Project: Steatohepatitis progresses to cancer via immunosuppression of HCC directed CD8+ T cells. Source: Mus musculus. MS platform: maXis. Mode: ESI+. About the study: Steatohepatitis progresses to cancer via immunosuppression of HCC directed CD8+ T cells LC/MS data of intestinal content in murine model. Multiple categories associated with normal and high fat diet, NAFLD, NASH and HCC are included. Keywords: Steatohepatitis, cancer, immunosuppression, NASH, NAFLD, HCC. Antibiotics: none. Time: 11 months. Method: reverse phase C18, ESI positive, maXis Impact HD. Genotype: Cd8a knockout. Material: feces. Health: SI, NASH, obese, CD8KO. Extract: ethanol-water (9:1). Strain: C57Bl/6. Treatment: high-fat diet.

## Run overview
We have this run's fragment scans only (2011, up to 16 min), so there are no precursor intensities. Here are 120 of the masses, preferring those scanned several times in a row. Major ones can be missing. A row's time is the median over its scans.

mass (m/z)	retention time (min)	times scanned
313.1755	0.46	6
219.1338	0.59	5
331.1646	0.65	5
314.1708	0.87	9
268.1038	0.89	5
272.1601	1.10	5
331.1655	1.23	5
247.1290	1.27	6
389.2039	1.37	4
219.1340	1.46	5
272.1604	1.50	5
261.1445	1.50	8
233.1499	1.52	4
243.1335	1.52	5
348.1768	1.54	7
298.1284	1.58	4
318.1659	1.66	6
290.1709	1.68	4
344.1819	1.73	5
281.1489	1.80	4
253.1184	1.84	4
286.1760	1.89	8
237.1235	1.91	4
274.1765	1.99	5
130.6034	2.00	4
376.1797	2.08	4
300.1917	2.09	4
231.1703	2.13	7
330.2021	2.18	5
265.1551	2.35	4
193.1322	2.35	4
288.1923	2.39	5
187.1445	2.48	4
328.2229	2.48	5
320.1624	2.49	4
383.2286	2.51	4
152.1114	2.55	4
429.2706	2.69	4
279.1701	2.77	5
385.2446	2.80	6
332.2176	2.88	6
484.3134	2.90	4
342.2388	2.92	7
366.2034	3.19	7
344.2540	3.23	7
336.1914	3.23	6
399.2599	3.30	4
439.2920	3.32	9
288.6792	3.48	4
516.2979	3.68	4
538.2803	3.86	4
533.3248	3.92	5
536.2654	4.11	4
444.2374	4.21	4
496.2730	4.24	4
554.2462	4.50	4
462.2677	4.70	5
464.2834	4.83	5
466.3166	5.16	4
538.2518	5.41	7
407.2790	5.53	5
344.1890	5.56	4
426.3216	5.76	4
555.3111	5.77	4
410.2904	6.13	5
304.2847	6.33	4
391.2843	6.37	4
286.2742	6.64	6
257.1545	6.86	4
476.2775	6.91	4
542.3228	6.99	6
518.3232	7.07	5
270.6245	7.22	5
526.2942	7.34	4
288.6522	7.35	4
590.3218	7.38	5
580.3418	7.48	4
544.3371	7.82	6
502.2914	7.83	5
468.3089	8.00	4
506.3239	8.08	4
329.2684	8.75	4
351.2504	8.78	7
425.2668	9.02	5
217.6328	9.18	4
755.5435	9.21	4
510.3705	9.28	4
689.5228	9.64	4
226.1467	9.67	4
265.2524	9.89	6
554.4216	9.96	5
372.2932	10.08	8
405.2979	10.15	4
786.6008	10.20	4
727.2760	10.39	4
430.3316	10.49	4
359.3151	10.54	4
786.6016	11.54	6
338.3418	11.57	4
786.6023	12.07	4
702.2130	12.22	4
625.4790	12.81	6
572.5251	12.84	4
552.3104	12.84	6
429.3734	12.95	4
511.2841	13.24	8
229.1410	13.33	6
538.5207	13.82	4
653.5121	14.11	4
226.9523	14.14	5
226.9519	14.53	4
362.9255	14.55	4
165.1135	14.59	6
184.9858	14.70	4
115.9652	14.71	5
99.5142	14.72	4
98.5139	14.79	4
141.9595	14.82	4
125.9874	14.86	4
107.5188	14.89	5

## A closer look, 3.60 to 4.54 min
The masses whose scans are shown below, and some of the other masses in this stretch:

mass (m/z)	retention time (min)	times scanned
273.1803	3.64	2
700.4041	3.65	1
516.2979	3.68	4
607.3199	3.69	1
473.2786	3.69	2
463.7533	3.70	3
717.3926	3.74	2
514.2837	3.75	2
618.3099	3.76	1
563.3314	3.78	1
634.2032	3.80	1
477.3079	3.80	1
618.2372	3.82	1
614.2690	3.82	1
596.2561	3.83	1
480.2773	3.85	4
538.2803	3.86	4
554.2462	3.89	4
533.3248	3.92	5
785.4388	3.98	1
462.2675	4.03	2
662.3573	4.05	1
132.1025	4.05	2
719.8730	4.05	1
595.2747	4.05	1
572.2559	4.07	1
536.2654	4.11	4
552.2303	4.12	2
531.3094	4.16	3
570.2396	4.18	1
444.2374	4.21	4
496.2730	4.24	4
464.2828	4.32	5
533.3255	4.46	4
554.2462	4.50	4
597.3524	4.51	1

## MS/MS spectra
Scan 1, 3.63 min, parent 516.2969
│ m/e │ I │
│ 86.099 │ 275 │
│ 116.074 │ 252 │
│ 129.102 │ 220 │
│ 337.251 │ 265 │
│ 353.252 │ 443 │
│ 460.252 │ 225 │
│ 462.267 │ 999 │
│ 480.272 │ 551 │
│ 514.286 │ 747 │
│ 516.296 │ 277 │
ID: Ion formula probably C26H46NO7S+.

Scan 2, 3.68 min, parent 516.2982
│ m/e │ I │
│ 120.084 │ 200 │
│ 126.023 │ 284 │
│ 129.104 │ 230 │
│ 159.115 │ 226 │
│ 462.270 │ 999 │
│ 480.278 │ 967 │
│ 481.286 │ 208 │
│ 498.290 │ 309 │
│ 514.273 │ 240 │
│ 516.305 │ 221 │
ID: The ion is C26H46NO7S+.
Possible structures for C26H45NO7S [M+H]+ (probability):
  taurohyocholic acid, CC(CCC(=O)NCCS(=O)(=O)O)C1CCC2C3C(O)C(O)C4CC(O)CCC4(C)C3CCC12C: 0.13
  CC(CCC(=O)NCCS(=O)(=O)O)C1CCC2C3(O)CCC4CC(O)CCC4(C)C3CC(O)C12C: 0.09
  something else: 0.78
Annotated peaks:
  120.084 C5H14NS+
  126.023 C2H8NO3S+
  462.270 C26H40NO4S+
  480.278 C26H42NO5S+
  481.286 C26H43NO5S+•
  498.290 C26H44NO6S+
  516.305 C26H46NO7S+ precursor

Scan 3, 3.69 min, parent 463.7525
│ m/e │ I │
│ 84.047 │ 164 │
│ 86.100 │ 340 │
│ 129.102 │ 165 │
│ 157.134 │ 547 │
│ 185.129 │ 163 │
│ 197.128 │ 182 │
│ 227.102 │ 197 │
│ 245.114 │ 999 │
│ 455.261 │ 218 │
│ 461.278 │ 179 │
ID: Unassigned.

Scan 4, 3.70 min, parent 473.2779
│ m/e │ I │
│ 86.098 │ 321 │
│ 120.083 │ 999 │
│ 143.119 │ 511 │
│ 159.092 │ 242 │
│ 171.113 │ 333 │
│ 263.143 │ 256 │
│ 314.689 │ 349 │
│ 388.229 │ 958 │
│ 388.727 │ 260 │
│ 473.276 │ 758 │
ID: By mass alone: 159.092 C10H11N2+, 143.119 C7H15N2O+, 86.098 C5H12N+. Often a marker: 159.092 (tryptophan immonium), 86.098 (leucine or isoleucine immonium); isomers are possible.

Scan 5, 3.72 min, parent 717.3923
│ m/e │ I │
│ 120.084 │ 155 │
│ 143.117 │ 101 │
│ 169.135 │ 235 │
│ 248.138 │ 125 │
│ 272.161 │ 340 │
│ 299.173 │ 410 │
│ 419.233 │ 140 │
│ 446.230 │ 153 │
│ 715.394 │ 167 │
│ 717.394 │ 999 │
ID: By mass alone: 169.135 C9H17N2O+.

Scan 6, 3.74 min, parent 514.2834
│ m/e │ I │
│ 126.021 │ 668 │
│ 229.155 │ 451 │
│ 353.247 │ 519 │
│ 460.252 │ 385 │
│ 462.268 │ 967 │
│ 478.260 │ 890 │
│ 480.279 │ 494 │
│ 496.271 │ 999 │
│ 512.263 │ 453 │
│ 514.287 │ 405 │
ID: Ion formula probably C26H44NO7S+. This ion alone may not settle the call.

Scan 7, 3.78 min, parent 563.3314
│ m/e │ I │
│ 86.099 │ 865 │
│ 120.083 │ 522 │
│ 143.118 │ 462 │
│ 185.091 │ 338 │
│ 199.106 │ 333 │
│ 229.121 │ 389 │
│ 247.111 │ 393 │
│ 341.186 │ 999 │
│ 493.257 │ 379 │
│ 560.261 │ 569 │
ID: No annotation.

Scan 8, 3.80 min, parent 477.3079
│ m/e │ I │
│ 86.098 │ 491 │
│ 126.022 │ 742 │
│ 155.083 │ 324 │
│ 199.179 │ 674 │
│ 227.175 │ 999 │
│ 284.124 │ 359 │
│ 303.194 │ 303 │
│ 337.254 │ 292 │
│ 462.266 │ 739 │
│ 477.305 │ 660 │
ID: No confident match or formula.

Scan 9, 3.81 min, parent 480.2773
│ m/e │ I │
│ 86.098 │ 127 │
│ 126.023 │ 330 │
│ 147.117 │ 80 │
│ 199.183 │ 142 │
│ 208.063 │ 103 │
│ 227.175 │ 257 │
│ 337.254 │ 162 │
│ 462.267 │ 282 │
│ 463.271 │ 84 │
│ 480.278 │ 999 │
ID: The ion is C26H42NO5S+.
Annotated peaks:
  126.023 C2H8NO3S+
  147.117 C11H15+
  337.254 C24H33O+
  462.267 C26H40NO4S+
  480.278 C26H42NO5S+ precursor

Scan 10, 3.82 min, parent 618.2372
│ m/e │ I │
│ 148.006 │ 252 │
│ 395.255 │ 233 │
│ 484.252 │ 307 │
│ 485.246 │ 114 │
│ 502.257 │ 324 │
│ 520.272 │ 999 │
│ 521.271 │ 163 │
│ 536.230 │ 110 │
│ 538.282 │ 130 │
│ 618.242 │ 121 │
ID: Ion C26H45NNaO10S2+, likely [M+Na]+ of C26H45NO10S2; structure open.
Possible structures for C26H45NO10S2 [M+Na]+ (probability):
  3-Sulfocholyltaurine, CC(CCC(=O)NCCS(=O)(=O)O)C1CCC2C3C(O)CC4CC(OS(=O)(=O)O)CCC4(C)C3CC(O)C12C: 0.07
  CC(CCC(=O)NCCS(=O)(=O)O)C1CCC2C3C(OS(=O)(=O)O)CC4CC(O)CCC4(C)C3CC(O)C12C: 0.04
  CC(CCC(=O)NCCS(=O)(=O)O)C1CCC2C3C(OS(=O)(=O)O)C(O)C4CC(O)CCC4(C)C3CCC12C: 0.04
  something else: 0.85
Annotated peaks:
  148.006 C4H6NO3S+
  520.272 C26H43NNaO6S+
  538.282 C26H45NNaO7S+
  618.242 C26H45NNaO10S2+ precursor

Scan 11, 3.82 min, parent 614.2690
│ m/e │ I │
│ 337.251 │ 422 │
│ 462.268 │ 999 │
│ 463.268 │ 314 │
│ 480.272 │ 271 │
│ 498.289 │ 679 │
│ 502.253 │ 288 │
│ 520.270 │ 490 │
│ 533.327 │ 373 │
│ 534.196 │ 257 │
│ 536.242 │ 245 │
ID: Not annotated.

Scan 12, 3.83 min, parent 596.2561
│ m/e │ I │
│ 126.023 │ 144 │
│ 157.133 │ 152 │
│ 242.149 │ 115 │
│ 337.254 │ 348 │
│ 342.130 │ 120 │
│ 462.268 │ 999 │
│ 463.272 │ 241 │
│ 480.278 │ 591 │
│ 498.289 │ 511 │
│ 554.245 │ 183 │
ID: Appears at about the same time as scan 10, and the two masses fit one molecule, C26H45NO10S2, as [M+Na]+ there and [M+H]+ here. [M+H]+ of C26H45NO10S2; a weak lead is 3-Sulfocholyltaurine, CC(CCC(=O)NCCS(=O)(=O)O)C1CCC2C3C(O)CC4CC(OS(=O)(=O)O)CCC4(C)C3CC(O)C12C or something close to it.
Possible structures for C26H45NO10S2 [M+H]+ (probability):
  3-Sulfocholyltaurine, CC(CCC(=O)NCCS(=O)(=O)O)C1CCC2C3C(O)CC4CC(OS(=O)(=O)O)CCC4(C)C3CC(O)C12C: 0.32
  CC(CCC(=O)NCCS(=O)(=O)O)C1CCC2C3C(OS(=O)(=O)O)CC4CC(O)CCC4(C)C3CC(O)C12C: 0.07
  CC(CCC(=O)NCCS(=O)(=O)O)C1CCC2C3C(OS(=O)(=O)O)C(O)C4CC(O)CCC4(C)C3CCC12C: 0.03
  something else: 0.58
Annotated peaks:
  126.023 C2H8NO3S+
  337.254 C24H33O+
  498.289 C26H44NO6S+
  554.245 C24H44NO9S2+

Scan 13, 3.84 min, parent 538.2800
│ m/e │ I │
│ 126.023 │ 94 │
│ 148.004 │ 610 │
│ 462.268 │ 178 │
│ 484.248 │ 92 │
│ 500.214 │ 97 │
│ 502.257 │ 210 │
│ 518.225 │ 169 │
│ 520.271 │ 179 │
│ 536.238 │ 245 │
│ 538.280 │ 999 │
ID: Ion C26H45NNaO7S+, likely [M+Na]+ of C26H45NO7S; structure open. Likely class: Steroids and steroid derivatives. A better scan would help confirm this.
Annotated peaks:
  126.023 C2H8NO3S+
  520.271 C26H43NNaO6S+
  538.280 C26H45NNaO7S+ precursor

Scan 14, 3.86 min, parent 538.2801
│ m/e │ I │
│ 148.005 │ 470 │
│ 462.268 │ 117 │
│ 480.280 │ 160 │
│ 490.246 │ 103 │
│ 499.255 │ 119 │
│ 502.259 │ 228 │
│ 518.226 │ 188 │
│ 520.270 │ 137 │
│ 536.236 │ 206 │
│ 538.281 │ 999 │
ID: Ion C26H45NNaO7S+, likely [M+Na]+ of C26H45NO7S; structure open.
Possible structures for C26H45NO7S [M+Na]+ (probability):
  taurohyocholic acid, CC(CCC(=O)NCCS(=O)(=O)O)C1CCC2C3C(O)C(O)C4CC(O)CCC4(C)C3CCC12C: 0.07
  CC(CCC(=O)NCCS(=O)(=O)O)C1CCC2C3(O)CCC4CC(O)CCC4(C)C3CC(O)C12C: 0.04
  something else: 0.89
Annotated peaks:
  148.005 C2H7NNaO3S+
  520.270 C26H43NNaO6S+
  538.281 C26H45NNaO7S+ precursor

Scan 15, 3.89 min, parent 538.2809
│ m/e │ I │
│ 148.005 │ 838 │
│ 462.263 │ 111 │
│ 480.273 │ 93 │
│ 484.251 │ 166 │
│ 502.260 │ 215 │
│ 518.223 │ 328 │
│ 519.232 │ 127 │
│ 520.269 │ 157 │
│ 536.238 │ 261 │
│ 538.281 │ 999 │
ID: Ion C26H45NNaO7S+, likely [M+Na]+ of C26H45NO7S; structure open.
Possible structures for C26H45NO7S [M+Na]+ (probability):
  taurohyocholic acid, CC(CCC(=O)NCCS(=O)(=O)O)C1CCC2C3C(O)C(O)C4CC(O)CCC4(C)C3CCC12C: 0.08
  CC(CCC(=O)NCCS(=O)(=O)O)C1CCC2C3(O)CCC4CC(O)CCC4(C)C3CC(O)C12C: 0.04
  something else: 0.88
Annotated peaks:
  148.005 C2H7NNaO3S+
  538.281 C26H45NNaO7S+ precursor

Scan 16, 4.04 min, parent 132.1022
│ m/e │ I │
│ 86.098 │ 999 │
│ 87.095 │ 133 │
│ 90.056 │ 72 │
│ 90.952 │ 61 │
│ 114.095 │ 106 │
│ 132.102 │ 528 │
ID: The ion is C6H14NO2+. A better scan would help confirm this.

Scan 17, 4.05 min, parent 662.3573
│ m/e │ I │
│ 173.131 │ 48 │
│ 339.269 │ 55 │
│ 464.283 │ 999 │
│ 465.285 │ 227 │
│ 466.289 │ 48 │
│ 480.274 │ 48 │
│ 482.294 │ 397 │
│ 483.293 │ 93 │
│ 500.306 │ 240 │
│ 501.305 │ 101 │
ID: Ion C32H56NO11S+, likely [M+H]+ of C32H55NO11S; structure open.
Possible structures for C32H55NO11S [M+H]+ (probability):
  CC(CCC(=O)NCCS(=O)(=O)O)C1CCC2C3C(O)CC4CC(OC5OC(CO)C(O)C(O)C5O)CCC4(C)C3CCC12C (in silico): 0.18
  CC(CCC(=O)NCCS(=O)(=O)O)C1CCC2C3C(OC4OC(CO)C(O)C(O)C4O)CC4CC(O)CCC4(C)C3CCC12C (in silico): 0.03
  CC(CCC(=O)NCCS(=O)(=O)O)C1CCC2C3CCC4CC(OC5OC(CO)C(O)C(O)C5O)CCC4(C)C3CC(O)C12C (in silico): 0.03
  something else: 0.76
Annotated peaks:
  339.269 C24H35O+
  480.274 C29H38NO5+
  482.294 C26H44NO5S+
  483.293 C30H43O3S+
  500.306 C26H46NO6S+

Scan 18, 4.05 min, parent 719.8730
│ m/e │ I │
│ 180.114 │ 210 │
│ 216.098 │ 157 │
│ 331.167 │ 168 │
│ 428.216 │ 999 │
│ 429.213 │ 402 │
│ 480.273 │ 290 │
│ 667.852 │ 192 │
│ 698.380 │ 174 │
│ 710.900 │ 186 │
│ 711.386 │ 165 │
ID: Not annotated.

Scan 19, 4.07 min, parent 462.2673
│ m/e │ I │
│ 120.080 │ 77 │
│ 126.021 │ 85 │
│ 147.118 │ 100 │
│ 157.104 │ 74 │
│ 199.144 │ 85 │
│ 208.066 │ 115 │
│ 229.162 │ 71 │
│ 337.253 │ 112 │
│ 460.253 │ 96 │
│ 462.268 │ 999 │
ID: Ion formula probably C26H40NO4S+. A better scan would help confirm this.

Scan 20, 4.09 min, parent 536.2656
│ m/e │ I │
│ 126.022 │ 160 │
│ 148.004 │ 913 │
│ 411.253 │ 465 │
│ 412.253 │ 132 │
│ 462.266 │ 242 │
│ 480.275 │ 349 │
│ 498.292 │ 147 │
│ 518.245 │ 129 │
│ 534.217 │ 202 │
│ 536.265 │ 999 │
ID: Ion C26H43NNaO7S+, likely [M+Na]+ of C26H43NO7S; structure open.
Possible structures for C26H43NO7S [M+Na]+ (probability):
  7-oxo-taurodeoxycholate, CC(CCC(=O)NCCS(=O)(=O)O)C1CCC2C3C(=O)CC4CC(O)CCC4(C)C3CC(O)C12C: 0.43
  something else: 0.57
Annotated peaks:
  126.022 C2H8NO3S+
  411.253 C24H36NaO4+
  462.266 C24H41NNaO4S+
  480.275 C24H43NNaO5S+
  536.265 C26H43NNaO7S+ precursor

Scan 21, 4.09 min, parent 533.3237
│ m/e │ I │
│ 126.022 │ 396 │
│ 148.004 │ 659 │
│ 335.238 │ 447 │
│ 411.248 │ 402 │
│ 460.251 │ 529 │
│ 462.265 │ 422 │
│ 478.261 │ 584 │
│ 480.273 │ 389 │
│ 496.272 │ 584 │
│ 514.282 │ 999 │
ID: This mass peaks at the same time as that of scan 13, and the two masses fit one molecule, C26H45NO7S, as [M+Na]+ there and [M+NH4]+ here. The ion is then C26H49N2O7S+.
Annotated peaks:
  460.251 C23H40O7S+•

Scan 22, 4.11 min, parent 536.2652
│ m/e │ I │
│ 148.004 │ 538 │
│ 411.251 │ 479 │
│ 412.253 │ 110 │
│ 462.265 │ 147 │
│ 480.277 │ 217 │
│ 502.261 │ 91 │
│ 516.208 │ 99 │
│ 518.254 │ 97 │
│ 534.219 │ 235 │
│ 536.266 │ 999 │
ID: Ion C26H43NNaO7S+, likely [M+Na]+ of C26H43NO7S; structure open. Likely class: Steroids and steroid derivatives.
Possible structures for C26H43NO7S [M+Na]+ (probability):
  7-oxo-taurodeoxycholate, CC(CCC(=O)NCCS(=O)(=O)O)C1CCC2C3C(=O)CC4CC(O)CCC4(C)C3CC(O)C12C: 0.43
  something else: 0.57
Annotated peaks:
  411.251 C24H36NaO4+
  462.265 C24H41NNaO4S+
  480.277 C24H43NNaO5S+
  518.254 C26H41NNaO6S+
  536.266 C26H43NNaO7S+ precursor

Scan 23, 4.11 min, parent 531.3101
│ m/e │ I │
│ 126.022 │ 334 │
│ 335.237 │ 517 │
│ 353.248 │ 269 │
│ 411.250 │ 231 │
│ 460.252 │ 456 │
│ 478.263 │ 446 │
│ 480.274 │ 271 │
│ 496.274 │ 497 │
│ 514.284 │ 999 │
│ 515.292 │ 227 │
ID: Comes out with scan 20, and the two masses fit one molecule, C26H43NO7S, as [M+Na]+ there and [M+NH4]+ here. The ion is then C26H47N2O7S+.
Possible structures for C26H43NO7S [M+NH4]+ (probability):
  7-oxo-taurodeoxycholate, CC(CCC(=O)NCCS(=O)(=O)O)C1CCC2C3C(=O)CC4CC(O)CCC4(C)C3CC(O)C12C: 0.19
  something else: 0.81
Annotated peaks:
  126.022 C2H8NO3S+
  460.252 C26H38NO4S+
  478.263 C26H40NO5S+
  496.274 C26H42NO6S+
  514.284 C26H44NO7S+
  515.292 C26H45NO7S+•

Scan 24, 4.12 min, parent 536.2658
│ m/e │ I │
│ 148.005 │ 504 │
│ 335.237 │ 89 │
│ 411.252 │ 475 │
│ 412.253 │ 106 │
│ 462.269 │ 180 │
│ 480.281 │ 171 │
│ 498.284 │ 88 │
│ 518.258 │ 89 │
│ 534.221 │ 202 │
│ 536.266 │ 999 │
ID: Ion C26H43NNaO7S+, likely [M+Na]+ of C26H43NO7S; structure open.
Possible structures for C26H43NO7S [M+Na]+ (probability):
  7-oxo-taurodeoxycholate, CC(CCC(=O)NCCS(=O)(=O)O)C1CCC2C3C(=O)CC4CC(O)CCC4(C)C3CC(O)C12C: 0.43
  something else: 0.57
Annotated peaks:
  148.005 C2H7NNaO3S+
  411.252 C24H36NaO4+
  518.258 C26H41NNaO6S+
  536.266 C26H43NNaO7S+ precursor

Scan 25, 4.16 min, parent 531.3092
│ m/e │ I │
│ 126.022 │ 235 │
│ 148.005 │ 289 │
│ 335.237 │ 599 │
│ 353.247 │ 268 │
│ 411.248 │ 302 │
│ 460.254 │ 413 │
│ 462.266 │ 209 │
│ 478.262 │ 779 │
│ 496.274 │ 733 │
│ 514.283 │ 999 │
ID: Appears at about the same time as scan 20, and the two masses fit one molecule, C26H43NO7S, as [M+Na]+ there and [M+NH4]+ here. The ion is then C26H47N2O7S+.
Possible structures for C26H43NO7S [M+NH4]+ (probability):
  7-oxo-taurodeoxycholate, CC(CCC(=O)NCCS(=O)(=O)O)C1CCC2C3C(=O)CC4CC(O)CCC4(C)C3CC(O)C12C: 0.19
  something else: 0.81
Annotated peaks:
  126.022 C2H8NO3S+
  411.248 C25H35N2OS+
  460.254 C26H38NO4S+
  478.262 C26H40NO5S+
  496.274 C26H42NO6S+
  514.283 C26H44NO7S+

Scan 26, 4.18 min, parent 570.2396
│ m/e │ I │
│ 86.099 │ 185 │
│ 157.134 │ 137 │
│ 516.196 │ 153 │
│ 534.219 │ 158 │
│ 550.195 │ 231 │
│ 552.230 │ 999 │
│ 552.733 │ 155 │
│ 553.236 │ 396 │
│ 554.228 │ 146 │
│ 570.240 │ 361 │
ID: Losses from the precursor: H2O to 552.230, 2 H2O to 534.219. Ranked ion formulas (unconfirmed): C27H34FN7O4P+, score 0.82; C36H32N3O4+, score 0.17. The first would be C27H33FN7O4P as [M+H]+. If C27H34FN7O4P+: assigned ions: 552.230 C27H32FN7O3P+, 516.196 C23H28FN7O4P+, 157.134 C8H17N2O+.

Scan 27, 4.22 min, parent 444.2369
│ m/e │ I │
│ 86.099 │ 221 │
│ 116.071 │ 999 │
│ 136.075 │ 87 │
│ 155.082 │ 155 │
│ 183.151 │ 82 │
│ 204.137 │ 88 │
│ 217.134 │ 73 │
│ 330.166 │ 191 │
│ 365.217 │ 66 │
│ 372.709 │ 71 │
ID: Ion formula probably C25H34NO6+. A better scan would help confirm this.
Annotated peaks:
  116.071 C5H10NO2+

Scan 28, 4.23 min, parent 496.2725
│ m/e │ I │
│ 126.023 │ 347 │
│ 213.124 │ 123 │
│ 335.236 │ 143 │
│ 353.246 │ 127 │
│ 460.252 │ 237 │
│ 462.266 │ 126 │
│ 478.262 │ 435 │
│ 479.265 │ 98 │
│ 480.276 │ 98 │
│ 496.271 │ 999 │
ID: Losses from the precursor: H2O to 478.262, 2 H2O to 460.252.

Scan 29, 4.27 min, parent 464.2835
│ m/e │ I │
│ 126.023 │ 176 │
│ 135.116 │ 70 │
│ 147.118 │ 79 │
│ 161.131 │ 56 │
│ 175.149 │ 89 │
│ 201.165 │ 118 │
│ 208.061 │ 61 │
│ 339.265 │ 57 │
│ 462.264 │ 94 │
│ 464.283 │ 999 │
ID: The ion is C26H42NO4S+. Likely class: Steroids and steroid derivatives.
Annotated peaks:
  126.023 C2H8NO3S+
  135.116 C10H15+
  147.118 C11H15+
  175.149 C13H19+
  201.165 C15H21+
  208.061 C10H10NO4+
  464.283 C26H42NO4S+ precursor

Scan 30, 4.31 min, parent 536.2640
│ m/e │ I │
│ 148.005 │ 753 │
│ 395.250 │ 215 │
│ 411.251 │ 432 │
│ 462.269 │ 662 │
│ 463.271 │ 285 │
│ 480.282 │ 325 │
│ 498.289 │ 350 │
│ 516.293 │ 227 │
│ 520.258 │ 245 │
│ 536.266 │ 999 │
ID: Ion C26H43NNaO7S+, likely [M+Na]+ of C26H43NO7S; structure open.
Annotated peaks:
  148.005 C2H7NNaO3S+
  395.250 C19H39O6S+
  411.251 C24H36NaO4+

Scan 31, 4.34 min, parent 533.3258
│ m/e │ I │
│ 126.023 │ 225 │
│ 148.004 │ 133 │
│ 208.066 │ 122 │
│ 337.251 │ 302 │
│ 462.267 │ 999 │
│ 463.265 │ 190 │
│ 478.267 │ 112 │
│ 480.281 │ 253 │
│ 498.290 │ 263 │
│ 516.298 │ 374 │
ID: C26H45NO7S, [M+NH4]+: Taurocholic acid or an isomer (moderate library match). OC1CCC2(C)C(C1)CC(O)C1C2CC(O)C2(C)C(C(C)CCC(O)=NCCS(=O)(=O)O)CCC12.
Annotated peaks:
  126.023 C2H8NO3S+
  208.066 C10H12N2OS+•
  462.267 C26H40NO4S+
  463.265 C25H39N2O4S+
  480.281 C26H42NO5S+
  498.290 C26H44NO6S+
  516.298 C26H46NO7S+

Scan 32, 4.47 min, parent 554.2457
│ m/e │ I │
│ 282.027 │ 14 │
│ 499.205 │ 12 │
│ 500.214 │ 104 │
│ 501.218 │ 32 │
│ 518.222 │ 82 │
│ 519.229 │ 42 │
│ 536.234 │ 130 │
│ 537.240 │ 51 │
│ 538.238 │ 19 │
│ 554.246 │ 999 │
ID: Precursor ion composition C26H30F2N9O3+; no structure assigned.
Annotated peaks:
  500.214 C26H24F2N9+
  518.222 C26H26F2N9O+
  519.229 C26H28FN8O3+
  536.234 C26H28F2N9O2+
  554.246 C26H30F2N9O3+ precursor

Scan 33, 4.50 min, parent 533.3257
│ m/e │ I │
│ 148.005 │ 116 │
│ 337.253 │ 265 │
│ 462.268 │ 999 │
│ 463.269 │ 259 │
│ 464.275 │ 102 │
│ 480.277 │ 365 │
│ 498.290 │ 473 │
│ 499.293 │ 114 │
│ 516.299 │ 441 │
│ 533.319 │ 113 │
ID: Level 3: C26H45NO7S | [M+NH4]+ | Taurocholic acid or isomer | CC(CCC(O)=NCCS(=O)(=O)O)C1CCC2C3C(O)CC4CC(O)CCC4(C)C3CC(O)C12C.
Annotated peaks:
  462.268 C26H40NO4S+
  480.277 C26H42NO5S+
  498.290 C26H44NO6S+
  516.299 C26H46NO7S+

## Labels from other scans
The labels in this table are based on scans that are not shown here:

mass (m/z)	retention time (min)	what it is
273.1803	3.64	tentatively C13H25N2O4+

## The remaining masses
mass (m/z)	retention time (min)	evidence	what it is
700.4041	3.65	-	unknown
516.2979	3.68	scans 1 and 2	tentatively C26H46NO7S+
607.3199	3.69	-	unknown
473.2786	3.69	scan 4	unknown
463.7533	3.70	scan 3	unknown
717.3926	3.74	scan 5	unknown
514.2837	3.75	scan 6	tentatively C26H44NO7S+
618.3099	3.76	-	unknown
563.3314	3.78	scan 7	unknown
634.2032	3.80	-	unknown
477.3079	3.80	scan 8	unknown
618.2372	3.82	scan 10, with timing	probably [M+Na]+ of the molecule that gives 596.2561 (tentatively 3-Sulfocholyltaurine or an isomer)
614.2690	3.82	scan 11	unknown
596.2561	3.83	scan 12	tentatively 3-Sulfocholyltaurine or an isomer, C26H45NO10S2 [M+H]+
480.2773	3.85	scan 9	C26H42NO5S+
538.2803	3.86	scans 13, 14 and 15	probably C26H45NO7S [M+Na]+
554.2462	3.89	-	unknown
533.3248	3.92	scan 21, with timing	probably [M+NH4]+ of the molecule that gives 538.2803 (C26H45NO7S)
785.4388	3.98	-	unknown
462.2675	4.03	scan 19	tentatively C26H40NO4S+
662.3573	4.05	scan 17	probably C32H55NO11S [M+H]+
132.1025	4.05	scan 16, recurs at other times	probably C6H14NO2+ (perhaps background, or a peak's tail)
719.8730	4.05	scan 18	unknown
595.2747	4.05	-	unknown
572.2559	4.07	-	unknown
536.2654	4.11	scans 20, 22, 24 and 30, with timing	probably [M+Na]+ of the molecule that gives 531.3094 (C26H43NO7S)
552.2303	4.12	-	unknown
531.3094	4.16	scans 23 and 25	probably C26H43NO7S [M+NH4]+
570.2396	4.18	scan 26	unknown
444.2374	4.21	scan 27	tentatively C25H34NO6+
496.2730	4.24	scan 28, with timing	probably [M+H-H2O]+ of the molecule that gives 531.3094 (C26H43NO7S)
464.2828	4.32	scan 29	C26H42NO4S+
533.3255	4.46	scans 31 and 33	tentatively Taurocholic acid or an isomer, C26H45NO7S [M+NH4]+
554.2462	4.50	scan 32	C26H30F2N9O3+
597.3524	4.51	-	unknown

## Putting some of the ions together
- At 3.83 min, 2 masses probably come from one molecule, tentatively 3-Sulfocholyltaurine or an isomer (C26H45NO10S2): 596.2561 [M+H]+ and 618.2372 [M+Na]+.
- At 3.86 min, 2 masses probably come from one molecule, C26H45NO7S: 538.2803 [M+Na]+ and 533.3248 [M+NH4]+.
- At 4.16 min, 3 masses probably come from one molecule, C26H43NO7S: 531.3094 [M+NH4]+, 536.2654 [M+Na]+ and 496.2730 [M+H-H2O]+.